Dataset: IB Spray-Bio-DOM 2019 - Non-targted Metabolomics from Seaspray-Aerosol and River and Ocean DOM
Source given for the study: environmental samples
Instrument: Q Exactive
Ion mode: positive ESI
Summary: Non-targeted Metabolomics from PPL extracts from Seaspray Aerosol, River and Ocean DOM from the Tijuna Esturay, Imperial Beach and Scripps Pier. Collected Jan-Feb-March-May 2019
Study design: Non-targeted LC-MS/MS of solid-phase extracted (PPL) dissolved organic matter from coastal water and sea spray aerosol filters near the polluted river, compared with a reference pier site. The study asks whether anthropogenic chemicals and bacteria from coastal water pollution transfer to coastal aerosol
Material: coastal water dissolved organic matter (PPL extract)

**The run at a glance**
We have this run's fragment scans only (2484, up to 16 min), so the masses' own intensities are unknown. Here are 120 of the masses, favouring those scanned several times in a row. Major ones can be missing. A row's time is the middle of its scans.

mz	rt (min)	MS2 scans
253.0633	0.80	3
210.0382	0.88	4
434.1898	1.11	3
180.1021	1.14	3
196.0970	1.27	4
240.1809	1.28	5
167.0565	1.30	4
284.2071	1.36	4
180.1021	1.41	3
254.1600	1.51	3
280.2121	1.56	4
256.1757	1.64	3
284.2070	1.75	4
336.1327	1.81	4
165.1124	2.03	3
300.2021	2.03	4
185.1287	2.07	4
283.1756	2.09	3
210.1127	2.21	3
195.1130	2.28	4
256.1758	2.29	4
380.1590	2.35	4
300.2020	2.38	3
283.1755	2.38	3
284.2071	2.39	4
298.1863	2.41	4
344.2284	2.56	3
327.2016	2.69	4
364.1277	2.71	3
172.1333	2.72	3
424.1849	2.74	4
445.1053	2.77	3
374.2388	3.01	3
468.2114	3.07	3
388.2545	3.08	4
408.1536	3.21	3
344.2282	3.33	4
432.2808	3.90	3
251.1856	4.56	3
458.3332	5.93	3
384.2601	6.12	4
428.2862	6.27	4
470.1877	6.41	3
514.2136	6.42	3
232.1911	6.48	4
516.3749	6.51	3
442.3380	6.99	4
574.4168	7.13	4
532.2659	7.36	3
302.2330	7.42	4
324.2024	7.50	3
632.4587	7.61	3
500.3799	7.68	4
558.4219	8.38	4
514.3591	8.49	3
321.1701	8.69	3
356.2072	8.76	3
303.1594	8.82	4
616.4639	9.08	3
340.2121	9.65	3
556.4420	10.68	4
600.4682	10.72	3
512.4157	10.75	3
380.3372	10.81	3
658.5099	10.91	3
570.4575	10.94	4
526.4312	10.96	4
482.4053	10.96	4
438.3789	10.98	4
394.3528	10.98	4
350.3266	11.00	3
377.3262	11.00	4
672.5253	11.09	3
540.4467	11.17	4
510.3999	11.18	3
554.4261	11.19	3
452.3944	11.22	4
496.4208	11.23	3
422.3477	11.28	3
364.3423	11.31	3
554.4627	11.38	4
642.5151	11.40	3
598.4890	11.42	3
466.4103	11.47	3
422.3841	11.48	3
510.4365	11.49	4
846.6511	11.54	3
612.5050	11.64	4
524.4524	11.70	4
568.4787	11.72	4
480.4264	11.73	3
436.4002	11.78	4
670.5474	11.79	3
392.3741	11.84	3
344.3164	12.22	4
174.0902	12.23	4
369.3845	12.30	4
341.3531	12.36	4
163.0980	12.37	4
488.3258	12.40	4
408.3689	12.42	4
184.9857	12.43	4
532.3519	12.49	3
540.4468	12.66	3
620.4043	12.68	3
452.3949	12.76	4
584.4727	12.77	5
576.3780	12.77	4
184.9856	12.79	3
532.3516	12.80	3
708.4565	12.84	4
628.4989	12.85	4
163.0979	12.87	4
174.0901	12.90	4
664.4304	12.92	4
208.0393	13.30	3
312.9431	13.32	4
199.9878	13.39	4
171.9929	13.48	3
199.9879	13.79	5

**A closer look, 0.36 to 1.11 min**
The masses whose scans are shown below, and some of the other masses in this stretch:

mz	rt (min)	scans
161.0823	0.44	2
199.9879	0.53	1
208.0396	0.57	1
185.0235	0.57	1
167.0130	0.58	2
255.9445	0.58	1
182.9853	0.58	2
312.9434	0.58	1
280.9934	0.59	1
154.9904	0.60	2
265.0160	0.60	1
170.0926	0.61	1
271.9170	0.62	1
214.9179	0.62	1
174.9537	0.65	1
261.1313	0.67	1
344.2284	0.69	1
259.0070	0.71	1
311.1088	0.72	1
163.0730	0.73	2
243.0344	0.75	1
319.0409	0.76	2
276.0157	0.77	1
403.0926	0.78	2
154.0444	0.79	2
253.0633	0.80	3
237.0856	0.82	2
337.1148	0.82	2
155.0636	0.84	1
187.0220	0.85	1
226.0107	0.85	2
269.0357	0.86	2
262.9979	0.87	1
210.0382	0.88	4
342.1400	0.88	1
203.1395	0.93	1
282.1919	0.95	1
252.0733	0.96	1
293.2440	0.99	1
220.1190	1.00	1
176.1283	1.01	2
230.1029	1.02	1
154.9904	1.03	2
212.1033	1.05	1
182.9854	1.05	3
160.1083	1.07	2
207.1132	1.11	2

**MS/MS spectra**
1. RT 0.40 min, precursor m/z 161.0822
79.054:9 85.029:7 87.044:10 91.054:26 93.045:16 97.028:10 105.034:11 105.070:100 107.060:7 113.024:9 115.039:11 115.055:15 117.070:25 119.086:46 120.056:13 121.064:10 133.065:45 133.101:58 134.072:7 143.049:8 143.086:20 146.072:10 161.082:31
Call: The ion is C8H9N4+. A better scan would help confirm this.

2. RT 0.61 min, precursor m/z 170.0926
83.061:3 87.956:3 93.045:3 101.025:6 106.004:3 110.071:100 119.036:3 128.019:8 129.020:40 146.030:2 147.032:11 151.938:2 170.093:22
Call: Ion C7H12N3O2+, likely [M+H]+ of C7H11N3O2; structure open. Confidence 0.96.

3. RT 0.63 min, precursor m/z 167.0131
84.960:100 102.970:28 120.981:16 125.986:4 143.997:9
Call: Likely inorganic or metal-containing ion. Confidence 0.80.

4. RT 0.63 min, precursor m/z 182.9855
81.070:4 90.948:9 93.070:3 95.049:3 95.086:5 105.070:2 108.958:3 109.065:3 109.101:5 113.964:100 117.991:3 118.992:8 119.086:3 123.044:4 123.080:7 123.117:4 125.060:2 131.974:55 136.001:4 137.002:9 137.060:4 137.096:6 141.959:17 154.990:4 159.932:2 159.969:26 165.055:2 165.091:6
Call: Probably not a sample metabolite as such: iron adduct ion, FeC5H7N2O2+. A better scan would help confirm this. Confidence 0.92.

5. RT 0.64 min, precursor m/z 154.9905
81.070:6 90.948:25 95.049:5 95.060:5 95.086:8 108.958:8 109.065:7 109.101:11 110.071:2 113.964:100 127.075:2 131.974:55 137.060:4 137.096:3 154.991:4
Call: Probably not a sample metabolite as such: iron adduct ion, FeC4H7N2O+. Confidence 0.92.

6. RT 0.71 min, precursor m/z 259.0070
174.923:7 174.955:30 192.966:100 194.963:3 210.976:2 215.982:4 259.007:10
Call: Likely inorganic or metal-containing ion. Confidence 0.65.

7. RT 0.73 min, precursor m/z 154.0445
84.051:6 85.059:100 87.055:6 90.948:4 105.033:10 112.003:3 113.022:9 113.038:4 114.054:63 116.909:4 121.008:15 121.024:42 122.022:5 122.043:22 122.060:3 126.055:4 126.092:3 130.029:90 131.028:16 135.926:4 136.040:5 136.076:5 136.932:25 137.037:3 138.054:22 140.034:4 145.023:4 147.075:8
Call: By mass alone: 87.055 C3H7N2O+. No formula scored well. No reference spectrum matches.

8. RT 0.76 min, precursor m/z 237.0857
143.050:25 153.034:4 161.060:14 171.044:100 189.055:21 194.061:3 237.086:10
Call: Probably not a sample metabolite as such: calcium adduct ion, CaC11H19NS+. Confidence 0.50.

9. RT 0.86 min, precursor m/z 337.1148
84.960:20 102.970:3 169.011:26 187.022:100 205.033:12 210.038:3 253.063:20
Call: Formula candidates: C14H17N4O6+ 0.18. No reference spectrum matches.

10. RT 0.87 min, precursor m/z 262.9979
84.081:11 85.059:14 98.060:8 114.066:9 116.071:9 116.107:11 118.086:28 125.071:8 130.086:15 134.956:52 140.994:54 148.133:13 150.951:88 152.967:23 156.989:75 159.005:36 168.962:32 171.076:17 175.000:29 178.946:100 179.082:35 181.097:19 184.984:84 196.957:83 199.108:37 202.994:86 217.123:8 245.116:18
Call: No formula scored well. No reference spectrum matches.

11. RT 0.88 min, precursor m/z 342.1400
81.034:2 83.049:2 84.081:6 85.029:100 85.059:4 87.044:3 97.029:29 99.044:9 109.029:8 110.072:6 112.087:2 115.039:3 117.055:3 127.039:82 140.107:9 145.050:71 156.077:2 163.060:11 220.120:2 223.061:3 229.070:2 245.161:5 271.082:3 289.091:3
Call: Ion C12H24NO10+, likely [M+NH4]+ of C12H20O10; structure open. Confidence 0.99.
Ranked candidates for C12H20O10 [M+NH4]+: bis-fructose 2',1:2,1'-dianhydride, OCC1OC2(COC3(CO2)OC(CO)C(O)C3O)C(O)C1O 0.11; OCC1OC(O)C(O)C(O)C1OC1OC2COC(C2O)C1O 0.10; OCC1OC2OCC3(OCC(O)C(O)C3O)OC2C(O)C1O 0.10; OCC1OC2OC3C(OC(CO)C(O)C3O)OC2C(O)C1O 0.10; OCC1OC2OCC3(OC(CO)C(O)C3O)OC2C(O)C1O 0.09; other 0.50

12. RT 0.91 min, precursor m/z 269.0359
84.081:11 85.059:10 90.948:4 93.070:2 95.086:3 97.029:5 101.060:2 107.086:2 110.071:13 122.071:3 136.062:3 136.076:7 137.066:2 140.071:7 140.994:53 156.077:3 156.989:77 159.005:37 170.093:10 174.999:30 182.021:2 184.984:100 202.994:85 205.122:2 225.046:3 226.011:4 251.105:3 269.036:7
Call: By mass alone: 110.071 C5H8N3+. No formula scored well. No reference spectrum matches.

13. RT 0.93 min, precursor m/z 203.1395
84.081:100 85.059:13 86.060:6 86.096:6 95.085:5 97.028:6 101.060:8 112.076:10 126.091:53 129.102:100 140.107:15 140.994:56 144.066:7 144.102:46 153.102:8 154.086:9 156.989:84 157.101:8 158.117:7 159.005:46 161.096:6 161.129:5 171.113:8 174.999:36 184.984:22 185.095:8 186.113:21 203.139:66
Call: Losses from the precursor: NH3 to 186.113, C3H9NO2 to 112.076. Ion C9H19N2O3+, likely [M+H]+ of C9H18N2O3; structure open. Confidence 0.81. Likely class: Carboxylic acids and derivatives.
Ranked candidates for C9H18N2O3 [M+H]+: N(alpha)-acetyl-lysine methyl ester, COC(=O)C(CCCCN)NC(C)=O 0.29; other 0.71

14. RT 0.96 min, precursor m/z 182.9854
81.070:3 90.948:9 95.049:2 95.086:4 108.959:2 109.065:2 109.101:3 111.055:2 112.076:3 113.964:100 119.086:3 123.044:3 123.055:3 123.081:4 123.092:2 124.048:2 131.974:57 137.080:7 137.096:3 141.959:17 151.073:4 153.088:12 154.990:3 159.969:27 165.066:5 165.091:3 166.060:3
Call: Likely inorganic or metal-containing ion. A better scan would help confirm this. Confidence 0.78.

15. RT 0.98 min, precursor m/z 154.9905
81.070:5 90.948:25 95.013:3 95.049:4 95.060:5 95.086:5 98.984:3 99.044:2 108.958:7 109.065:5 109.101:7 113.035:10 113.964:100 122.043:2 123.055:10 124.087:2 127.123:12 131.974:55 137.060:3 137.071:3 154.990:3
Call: Probably not a sample metabolite as such: iron adduct ion, FeC4H7N2O+. Confidence 0.92.

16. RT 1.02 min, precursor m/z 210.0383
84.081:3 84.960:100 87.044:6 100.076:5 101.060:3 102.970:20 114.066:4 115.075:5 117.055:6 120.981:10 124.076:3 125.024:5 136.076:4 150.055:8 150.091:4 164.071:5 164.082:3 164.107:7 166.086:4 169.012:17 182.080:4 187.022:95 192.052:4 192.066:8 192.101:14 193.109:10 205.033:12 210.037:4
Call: By mass alone: 117.055 C5H9O3+, 87.044 C4H7O2+. No formula scored well. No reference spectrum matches.

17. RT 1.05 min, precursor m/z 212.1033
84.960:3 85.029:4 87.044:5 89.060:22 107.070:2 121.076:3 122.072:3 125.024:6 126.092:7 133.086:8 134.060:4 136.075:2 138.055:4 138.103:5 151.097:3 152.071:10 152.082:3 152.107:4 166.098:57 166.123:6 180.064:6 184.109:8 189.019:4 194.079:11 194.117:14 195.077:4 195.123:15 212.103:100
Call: Ion C9H14N3O3+, likely [M+H]+ of C9H13N3O3; structure open. Confidence 0.76.

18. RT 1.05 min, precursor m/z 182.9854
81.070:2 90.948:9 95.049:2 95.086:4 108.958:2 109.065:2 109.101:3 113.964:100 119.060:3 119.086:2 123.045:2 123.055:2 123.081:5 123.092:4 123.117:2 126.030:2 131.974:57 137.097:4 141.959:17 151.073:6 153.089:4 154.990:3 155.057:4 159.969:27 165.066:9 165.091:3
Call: Likely inorganic or metal-containing ion. A better scan would help confirm this. Confidence 0.78.

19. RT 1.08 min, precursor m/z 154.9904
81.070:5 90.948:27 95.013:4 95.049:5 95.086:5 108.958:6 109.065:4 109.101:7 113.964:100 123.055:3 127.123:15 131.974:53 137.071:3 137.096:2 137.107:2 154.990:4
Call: Probably not a sample metabolite as such: iron adduct ion, FeC4H7N2O+. Confidence 0.92.

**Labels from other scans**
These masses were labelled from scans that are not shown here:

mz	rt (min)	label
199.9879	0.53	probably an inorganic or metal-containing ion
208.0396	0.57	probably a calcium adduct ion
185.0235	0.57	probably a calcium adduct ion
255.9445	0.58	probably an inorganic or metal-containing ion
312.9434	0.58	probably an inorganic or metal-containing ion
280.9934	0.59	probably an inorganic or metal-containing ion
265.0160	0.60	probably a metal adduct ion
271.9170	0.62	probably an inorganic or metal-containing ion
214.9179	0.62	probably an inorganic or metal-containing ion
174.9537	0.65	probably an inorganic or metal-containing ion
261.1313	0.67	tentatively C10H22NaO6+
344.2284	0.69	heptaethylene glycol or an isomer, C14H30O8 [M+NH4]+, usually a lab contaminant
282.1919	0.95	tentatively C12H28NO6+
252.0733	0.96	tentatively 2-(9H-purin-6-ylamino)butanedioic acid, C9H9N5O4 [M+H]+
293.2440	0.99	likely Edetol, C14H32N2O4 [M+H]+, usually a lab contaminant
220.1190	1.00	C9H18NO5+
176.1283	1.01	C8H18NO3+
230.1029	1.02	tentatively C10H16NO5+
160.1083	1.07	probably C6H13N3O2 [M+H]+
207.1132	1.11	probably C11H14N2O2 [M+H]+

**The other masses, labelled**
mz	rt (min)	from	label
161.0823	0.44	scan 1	probably C8H9N4+
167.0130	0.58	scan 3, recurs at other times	probably an inorganic or metal-containing ion (perhaps background, or a peak's tail)
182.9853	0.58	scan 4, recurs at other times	probably an iron adduct ion (perhaps background, or a peak's tail)
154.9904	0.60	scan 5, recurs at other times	probably an iron adduct ion (perhaps background, or a peak's tail)
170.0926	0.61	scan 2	probably C7H11N3O2 [M+H]+
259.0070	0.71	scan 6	probably an inorganic or metal-containing ion
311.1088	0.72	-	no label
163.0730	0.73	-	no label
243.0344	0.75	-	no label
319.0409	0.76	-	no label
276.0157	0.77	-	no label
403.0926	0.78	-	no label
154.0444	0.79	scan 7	no label
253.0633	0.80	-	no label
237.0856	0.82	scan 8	probably a calcium adduct ion
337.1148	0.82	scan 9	no label
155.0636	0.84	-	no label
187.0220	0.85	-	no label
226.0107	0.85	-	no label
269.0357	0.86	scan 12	no label
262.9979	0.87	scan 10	no label
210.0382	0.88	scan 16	no label
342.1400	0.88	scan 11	probably C12H20O10 [M+NH4]+
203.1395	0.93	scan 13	probably C9H18N2O3 [M+H]+
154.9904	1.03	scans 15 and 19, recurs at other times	probably an iron adduct ion (perhaps background, or a peak's tail)
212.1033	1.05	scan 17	probably C9H13N3O3 [M+H]+
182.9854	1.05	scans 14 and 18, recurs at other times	probably an inorganic or metal-containing ion (perhaps background, or a peak's tail)